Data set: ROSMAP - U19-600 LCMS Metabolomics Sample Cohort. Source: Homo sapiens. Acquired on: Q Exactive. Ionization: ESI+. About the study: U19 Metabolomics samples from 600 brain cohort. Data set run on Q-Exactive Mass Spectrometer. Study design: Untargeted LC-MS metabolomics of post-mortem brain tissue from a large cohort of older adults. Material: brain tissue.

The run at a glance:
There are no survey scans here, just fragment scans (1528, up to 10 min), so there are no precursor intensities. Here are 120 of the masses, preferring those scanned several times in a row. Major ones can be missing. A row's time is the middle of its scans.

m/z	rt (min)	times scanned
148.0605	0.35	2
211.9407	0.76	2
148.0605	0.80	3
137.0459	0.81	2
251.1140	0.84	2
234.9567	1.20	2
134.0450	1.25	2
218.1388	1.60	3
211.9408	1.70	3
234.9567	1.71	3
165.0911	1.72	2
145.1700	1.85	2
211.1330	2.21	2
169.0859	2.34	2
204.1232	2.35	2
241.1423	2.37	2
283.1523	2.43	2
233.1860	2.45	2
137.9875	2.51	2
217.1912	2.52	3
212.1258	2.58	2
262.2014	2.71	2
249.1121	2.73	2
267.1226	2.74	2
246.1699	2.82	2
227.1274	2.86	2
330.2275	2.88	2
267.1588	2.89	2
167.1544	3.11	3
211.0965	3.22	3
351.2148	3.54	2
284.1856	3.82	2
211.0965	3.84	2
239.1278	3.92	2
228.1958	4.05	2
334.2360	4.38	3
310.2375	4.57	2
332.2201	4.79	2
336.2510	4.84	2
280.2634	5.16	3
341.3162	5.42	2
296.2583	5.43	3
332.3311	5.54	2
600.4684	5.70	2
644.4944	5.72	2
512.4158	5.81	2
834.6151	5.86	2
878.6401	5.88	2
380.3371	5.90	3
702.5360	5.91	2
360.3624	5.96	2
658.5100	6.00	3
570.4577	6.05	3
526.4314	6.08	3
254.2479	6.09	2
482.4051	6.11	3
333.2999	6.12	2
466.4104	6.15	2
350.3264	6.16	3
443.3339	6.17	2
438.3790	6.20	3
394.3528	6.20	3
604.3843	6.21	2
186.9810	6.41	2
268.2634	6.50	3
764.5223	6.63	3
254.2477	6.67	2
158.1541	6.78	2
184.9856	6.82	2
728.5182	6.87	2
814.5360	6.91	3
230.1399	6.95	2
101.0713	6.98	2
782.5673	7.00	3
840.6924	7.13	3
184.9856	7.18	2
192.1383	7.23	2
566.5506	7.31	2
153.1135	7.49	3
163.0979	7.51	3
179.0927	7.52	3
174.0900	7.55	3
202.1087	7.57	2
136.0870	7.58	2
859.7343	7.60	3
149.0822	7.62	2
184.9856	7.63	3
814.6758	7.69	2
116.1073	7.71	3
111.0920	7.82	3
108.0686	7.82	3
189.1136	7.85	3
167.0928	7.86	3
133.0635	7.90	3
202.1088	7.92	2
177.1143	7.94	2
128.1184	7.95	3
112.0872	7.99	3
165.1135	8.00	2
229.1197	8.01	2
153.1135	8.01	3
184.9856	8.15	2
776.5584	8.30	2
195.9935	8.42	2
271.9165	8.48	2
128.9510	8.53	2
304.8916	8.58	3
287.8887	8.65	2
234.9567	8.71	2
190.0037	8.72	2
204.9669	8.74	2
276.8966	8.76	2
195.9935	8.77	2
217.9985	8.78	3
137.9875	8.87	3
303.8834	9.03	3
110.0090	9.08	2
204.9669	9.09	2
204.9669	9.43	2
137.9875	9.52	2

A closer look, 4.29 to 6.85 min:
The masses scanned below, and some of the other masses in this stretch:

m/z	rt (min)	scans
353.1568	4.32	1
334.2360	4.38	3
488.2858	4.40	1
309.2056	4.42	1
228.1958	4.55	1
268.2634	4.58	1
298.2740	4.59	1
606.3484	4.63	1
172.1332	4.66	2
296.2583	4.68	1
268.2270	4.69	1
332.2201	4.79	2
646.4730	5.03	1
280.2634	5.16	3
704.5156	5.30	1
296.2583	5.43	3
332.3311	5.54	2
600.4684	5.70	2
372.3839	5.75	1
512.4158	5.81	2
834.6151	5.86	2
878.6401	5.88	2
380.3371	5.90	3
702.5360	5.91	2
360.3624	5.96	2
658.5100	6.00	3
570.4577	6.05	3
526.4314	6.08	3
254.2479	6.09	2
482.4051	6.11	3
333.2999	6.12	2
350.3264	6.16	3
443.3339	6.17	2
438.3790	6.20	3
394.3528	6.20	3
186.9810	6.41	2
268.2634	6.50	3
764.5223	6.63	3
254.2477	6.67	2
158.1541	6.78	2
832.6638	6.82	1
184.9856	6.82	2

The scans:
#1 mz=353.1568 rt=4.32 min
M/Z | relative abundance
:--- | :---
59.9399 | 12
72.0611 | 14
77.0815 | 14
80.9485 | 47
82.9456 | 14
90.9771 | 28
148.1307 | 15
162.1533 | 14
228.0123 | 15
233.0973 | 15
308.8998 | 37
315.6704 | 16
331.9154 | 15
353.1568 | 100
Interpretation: Ion formula probably C16H26NaO7+. Another ion of the same compound would help confirm this.

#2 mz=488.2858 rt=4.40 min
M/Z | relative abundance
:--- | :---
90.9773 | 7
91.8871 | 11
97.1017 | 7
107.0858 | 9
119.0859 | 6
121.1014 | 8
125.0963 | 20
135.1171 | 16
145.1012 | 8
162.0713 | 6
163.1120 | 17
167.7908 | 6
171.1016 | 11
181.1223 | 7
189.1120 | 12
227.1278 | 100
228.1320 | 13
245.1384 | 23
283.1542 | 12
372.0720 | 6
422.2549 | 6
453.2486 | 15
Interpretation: Ion formula probably C24H42NO9+. Confidence 0.63.
Peak assignments: 97.1017 C7H13+; 107.0858 C8H11+; 119.0859 C9H11+; 121.1014 C9H13+; 125.0963 C8H13O+; 135.1171 C10H15+; 145.1012 C11H13+; 163.1120 C11H15O+; 171.1016 C9H15O3+; 181.1223 C11H17O2+; 189.1120 C9H17O4+; 227.1278 C12H19O4+; 245.1384 C12H21O5+; 283.1542 C15H23O5+; 422.2549 C23H36NO6+; 453.2486 C24H37O8+ (H2O + NH3 lost)

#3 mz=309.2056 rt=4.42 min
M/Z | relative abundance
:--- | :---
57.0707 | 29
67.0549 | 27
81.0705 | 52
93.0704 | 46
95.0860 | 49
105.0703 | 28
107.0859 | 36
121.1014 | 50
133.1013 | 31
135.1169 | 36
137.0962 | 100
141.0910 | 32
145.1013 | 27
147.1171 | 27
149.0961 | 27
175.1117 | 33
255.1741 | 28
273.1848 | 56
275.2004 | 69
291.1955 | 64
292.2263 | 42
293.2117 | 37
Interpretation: The ion is C18H29O4+. Confidence 0.96.
Peak assignments: 57.0707 C4H9+; 67.0549 C5H7+; 81.0705 C6H9+; 93.0704 C7H9+; 95.0860 C7H11+; 105.0703 C8H9+; 107.0859 C8H11+; 121.1014 C9H13+; 133.1013 C10H13+; 135.1169 C10H15+; 137.0962 C9H13O+; 141.0910 C8H13O2+; 145.1013 C11H13+; 147.1171 C11H15+; 149.0961 C10H13O+; 175.1117 C12H15O+; 273.1848 C18H25O2+ (2 H2O lost); 291.1955 C18H27O3+ (H2O lost)

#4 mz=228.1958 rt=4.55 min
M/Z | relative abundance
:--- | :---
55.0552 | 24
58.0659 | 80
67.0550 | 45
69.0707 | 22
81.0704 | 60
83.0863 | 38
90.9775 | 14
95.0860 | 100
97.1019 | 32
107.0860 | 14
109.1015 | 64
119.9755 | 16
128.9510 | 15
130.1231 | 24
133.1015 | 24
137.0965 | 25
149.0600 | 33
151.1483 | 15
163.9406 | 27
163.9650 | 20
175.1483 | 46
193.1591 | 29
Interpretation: The ion is C13H26NO2+. Confidence 1.00.
Peak assignments: 55.0552 C4H7+; 67.0550 C5H7+; 69.0707 C5H9+; 81.0704 C6H9+; 83.0863 C6H11+; 95.0860 C7H11+; 97.1019 C7H13+; 107.0860 C8H11+; 109.1015 C8H13+; 133.1015 C10H13+; 151.1483 C11H19+ (C2H7NO2 lost); 175.1483 C13H19+ (2 H2O + NH3 lost); 193.1591 C13H21O+ (H2O + NH3 lost)

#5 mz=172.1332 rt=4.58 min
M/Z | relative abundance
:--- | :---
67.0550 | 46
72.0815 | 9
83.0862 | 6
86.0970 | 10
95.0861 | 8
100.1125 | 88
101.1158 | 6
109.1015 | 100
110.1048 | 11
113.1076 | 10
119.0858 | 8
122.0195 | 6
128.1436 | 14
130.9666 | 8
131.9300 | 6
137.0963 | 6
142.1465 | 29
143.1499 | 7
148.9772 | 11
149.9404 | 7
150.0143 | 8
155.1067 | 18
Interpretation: The ion is C9H18NO2+. Confidence 1.00.
Peak assignments: 67.0550 C5H7+; 83.0862 C6H11+ (C3H7NO2 lost); 95.0861 C7H11+ (C2H7NO2 lost); 109.1015 C8H13+ (CH5NO2 lost); 119.0858 C9H11+ (2 H2O + NH3 lost); 137.0963 C9H13O+ (H2O + NH3 lost); 155.1067 C9H15O2+ (NH3 lost)

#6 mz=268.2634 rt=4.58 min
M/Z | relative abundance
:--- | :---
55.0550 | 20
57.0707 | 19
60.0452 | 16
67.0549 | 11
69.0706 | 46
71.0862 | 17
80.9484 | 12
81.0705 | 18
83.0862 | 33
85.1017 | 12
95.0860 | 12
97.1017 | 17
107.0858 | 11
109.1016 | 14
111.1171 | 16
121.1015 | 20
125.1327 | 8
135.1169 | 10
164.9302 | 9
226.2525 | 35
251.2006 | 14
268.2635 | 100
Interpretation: The ion is C17H34NO+. Confidence 0.99.
Peak assignments: 55.0550 C4H7+; 57.0707 C4H9+; 60.0452 C2H6NO+; 67.0549 C5H7+; 69.0706 C5H9+; 71.0862 C5H11+; 81.0705 C6H9+; 83.0862 C6H11+; 85.1017 C6H13+; 95.0860 C7H11+; 97.1017 C7H13+; 107.0858 C8H11+; 109.1016 C8H13+; 111.1171 C8H15+; 121.1015 C9H13+; 125.1327 C9H17+; 135.1169 C10H15+; 268.2635 C17H34NO+ (precursor)

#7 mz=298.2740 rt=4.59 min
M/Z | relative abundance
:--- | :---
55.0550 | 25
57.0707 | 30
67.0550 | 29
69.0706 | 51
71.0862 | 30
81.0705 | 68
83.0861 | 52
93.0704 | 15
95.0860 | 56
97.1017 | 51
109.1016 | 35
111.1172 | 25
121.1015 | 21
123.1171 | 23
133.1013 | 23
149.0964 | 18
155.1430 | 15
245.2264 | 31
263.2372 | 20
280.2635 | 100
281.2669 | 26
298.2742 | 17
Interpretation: The ion is C18H36NO2+. Confidence 1.00.
Peak assignments: 55.0550 C4H7+; 57.0707 C4H9+; 67.0550 C5H7+; 69.0706 C5H9+; 71.0862 C5H11+; 81.0705 C6H9+; 83.0861 C6H11+; 93.0704 C7H9+; 95.0860 C7H11+; 97.1017 C7H13+; 109.1016 C8H13+; 111.1172 C8H15+; 121.1015 C9H13+; 123.1171 C9H15+; 133.1013 C10H13+; 149.0964 C10H13O+; 155.1430 C10H19O+; 245.2264 C18H29+ (2 H2O + NH3 lost); 263.2372 C18H31O+ (H2O + NH3 lost); 280.2635 C18H34NO+ (H2O lost); 298.2742 C18H36NO2+ (precursor)

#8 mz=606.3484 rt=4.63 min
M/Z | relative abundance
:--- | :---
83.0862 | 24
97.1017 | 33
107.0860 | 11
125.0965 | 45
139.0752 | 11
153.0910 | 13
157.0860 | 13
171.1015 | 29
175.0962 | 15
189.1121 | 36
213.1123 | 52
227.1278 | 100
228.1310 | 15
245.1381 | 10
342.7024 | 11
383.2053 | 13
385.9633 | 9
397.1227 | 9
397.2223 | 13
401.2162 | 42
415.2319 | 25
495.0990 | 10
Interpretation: Ion formula probably C29H52NO12+.
Peak assignments: 83.0862 C6H11+; 97.1017 C7H13+; 107.0860 C8H11+; 125.0965 C8H13O+; 139.0752 C8H11O2+; 153.0910 C9H13O2+; 157.0860 C8H13O3+; 171.1015 C9H15O3+; 175.0962 C8H15O4+; 189.1121 C9H17O4+; 213.1123 C11H17O4+; 227.1278 C12H19O4+; 245.1381 C12H21O5+; 397.2223 C21H33O7+

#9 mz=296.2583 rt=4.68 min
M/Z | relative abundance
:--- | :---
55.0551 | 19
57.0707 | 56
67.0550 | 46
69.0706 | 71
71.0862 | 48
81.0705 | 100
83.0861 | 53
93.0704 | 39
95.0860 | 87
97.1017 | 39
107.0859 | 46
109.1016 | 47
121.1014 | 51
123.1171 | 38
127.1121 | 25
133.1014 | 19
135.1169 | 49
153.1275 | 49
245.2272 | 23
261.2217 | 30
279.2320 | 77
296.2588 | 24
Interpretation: The ion is C18H34NO2+. Confidence 1.00.
Peak assignments: 55.0551 C4H7+; 57.0707 C4H9+; 67.0550 C5H7+; 69.0706 C5H9+; 71.0862 C5H11+; 81.0705 C6H9+; 83.0861 C6H11+; 93.0704 C7H9+; 95.0860 C7H11+; 97.1017 C7H13+; 107.0859 C8H11+; 109.1016 C8H13+; 121.1014 C9H13+; 123.1171 C9H15+; 127.1121 C8H15O+; 133.1014 C10H13+; 135.1169 C10H15+; 153.1275 C10H17O+; 261.2217 C18H29O+ (H2O + NH3 lost); 279.2320 C18H31O2+ (NH3 lost); 296.2588 C18H34NO2+ (precursor)

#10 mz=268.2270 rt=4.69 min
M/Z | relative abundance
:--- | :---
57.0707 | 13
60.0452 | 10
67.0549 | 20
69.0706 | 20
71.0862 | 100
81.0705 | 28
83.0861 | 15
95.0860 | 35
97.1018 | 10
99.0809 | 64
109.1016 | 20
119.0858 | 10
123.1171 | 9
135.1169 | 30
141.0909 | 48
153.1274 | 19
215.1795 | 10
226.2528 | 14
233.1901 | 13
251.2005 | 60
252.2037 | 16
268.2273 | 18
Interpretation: The ion is C16H30NO2+. Confidence 0.96.
Peak assignments: 57.0707 C4H9+; 60.0452 C2H6NO+; 67.0549 C5H7+; 69.0706 C5H9+; 71.0862 C5H11+; 81.0705 C6H9+; 83.0861 C6H11+; 95.0860 C7H11+; 97.1018 C7H13+; 99.0809 C6H11O+; 109.1016 C8H13+; 119.0858 C9H11+; 123.1171 C9H15+; 135.1169 C10H15+; 141.0909 C8H13O2+; 153.1274 C10H17O+; 215.1795 C16H23+ (2 H2O + NH3 lost); 233.1901 C16H25O+ (H2O + NH3 lost); 251.2005 C16H27O2+ (NH3 lost); 268.2273 C16H30NO2+ (precursor)

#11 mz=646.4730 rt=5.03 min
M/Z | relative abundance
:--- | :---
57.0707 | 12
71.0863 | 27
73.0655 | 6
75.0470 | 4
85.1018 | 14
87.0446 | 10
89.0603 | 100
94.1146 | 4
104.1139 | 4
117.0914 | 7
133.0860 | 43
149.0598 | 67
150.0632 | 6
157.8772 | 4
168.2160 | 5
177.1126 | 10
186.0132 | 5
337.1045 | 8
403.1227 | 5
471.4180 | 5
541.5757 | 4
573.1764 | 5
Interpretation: Ion C31H68NO12+, likely [M+NH4]+ of C31H64O12; structure open. Confidence 0.87. Class: Organooxygen compounds.
Peak assignments: 57.0707 C4H9+; 71.0863 C5H11+; 73.0655 C4H9O+; 85.1018 C6H13+; 87.0446 C4H7O2+; 89.0603 C4H9O2+; 117.0914 C6H13O2+; 133.0860 C6H13O3+; 149.0598 C9H9O2+; 177.1126 C8H17O4+
Structure candidates for C31H64O12 [M+NH4]+, most likely first: CCCCCCCCCOCCOCCOCCOCCOCCOCCOCCOCCOCCOCCOCCO: 0.46; other: 0.54

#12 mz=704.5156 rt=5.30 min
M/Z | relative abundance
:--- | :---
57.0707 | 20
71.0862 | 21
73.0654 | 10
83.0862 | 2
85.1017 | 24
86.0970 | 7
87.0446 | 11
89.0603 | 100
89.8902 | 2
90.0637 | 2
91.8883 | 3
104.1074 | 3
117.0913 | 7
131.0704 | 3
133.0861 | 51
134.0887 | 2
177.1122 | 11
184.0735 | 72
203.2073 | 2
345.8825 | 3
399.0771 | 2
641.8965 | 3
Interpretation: Fragments with one fitting formula: 133.0861 C6H13O3+, 117.0913 C6H13O2+, 89.0603 C4H9O2+, 87.0446 C4H7O2+, 86.0970 C5H12N+, 85.1017 C6H13+, 73.0654 C4H9O+, 71.0862 C5H11+.

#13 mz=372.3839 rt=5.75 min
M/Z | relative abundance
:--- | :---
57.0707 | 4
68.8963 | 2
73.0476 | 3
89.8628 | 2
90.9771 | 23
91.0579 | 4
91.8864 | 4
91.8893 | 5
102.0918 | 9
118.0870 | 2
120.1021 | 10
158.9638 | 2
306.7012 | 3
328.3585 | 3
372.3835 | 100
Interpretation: Fragments with one fitting formula: 120.1021 C5H14NO2+, 118.0870 C5H12NO2+, 102.0918 C5H12NO+.

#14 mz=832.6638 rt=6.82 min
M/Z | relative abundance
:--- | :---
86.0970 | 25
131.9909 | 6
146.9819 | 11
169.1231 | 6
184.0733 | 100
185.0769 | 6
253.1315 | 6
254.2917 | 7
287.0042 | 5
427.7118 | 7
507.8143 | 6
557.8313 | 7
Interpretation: Fragments with one fitting formula: 169.1231 C10H17O2+, 86.0970 C5H12N+.

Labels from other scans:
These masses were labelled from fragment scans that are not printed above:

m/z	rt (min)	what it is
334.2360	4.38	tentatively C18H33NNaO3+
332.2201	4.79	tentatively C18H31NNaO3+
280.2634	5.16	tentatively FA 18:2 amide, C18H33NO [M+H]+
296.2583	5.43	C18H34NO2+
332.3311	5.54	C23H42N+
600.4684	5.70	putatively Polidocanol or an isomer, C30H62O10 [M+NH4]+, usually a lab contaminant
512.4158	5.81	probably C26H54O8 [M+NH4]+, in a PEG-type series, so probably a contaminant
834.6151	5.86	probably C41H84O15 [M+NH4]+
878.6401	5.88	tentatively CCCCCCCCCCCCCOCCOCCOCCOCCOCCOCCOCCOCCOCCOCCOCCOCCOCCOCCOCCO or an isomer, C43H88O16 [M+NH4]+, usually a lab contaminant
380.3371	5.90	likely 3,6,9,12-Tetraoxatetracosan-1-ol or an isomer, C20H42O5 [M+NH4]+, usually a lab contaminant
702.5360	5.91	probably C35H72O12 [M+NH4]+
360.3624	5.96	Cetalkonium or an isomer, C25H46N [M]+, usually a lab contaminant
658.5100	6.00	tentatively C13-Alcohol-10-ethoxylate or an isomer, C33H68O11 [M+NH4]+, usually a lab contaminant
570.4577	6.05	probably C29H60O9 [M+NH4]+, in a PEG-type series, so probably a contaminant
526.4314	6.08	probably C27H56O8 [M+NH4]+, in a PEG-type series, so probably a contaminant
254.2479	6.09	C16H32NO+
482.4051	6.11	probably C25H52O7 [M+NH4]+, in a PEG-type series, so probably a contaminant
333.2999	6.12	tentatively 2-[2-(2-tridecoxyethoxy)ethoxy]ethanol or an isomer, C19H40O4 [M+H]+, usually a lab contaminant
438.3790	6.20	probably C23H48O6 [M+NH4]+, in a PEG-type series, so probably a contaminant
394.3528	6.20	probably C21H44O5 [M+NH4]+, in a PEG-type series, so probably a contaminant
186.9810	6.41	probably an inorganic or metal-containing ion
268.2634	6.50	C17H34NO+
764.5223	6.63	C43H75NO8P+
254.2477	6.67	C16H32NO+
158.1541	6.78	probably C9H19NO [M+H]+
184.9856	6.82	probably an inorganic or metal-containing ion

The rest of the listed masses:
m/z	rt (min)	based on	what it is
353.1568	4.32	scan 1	tentatively C16H26NaO7+
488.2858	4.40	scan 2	tentatively C24H42NO9+
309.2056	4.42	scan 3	C18H29O4+
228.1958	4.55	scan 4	C13H26NO2+
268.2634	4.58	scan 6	C17H34NO+
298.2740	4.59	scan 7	C18H36NO2+
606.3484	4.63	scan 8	tentatively C29H52NO12+
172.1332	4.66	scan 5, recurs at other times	C9H18NO2+ (perhaps background, or a peak's tail)
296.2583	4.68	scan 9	C18H34NO2+
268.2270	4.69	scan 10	C16H30NO2+
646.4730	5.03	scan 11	probably C31H64O12 [M+NH4]+
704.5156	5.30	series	likely an ethoxylated polymer, one of a series with steps of C2H4O
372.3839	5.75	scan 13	unassigned
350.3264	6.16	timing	probably [M+NH4]+ of the molecule that gives 333.2999 (tentatively 2-[2-(2-tridecoxyethoxy)ethoxy]ethanol or an isomer), usually a lab contaminant
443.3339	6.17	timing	probably [M+Na]+ of the molecule that gives 438.3790 (C23H48O6), in a PEG-type series, so probably a contaminant
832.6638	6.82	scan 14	unassigned

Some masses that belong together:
- At 6.12 min, 2 masses probably come from one molecule, tentatively 2-[2-(2-tridecoxyethoxy)ethoxy]ethanol or an isomer (C19H40O4), usually a lab contaminant: 333.2999 [M+H]+ and 350.3264 [M+NH4]+.
- At 6.20 min, 2 masses probably come from one molecule, C23H48O6, in a PEG-type series, so probably a contaminant: 438.3790 [M+NH4]+ and 443.3339 [M+Na]+.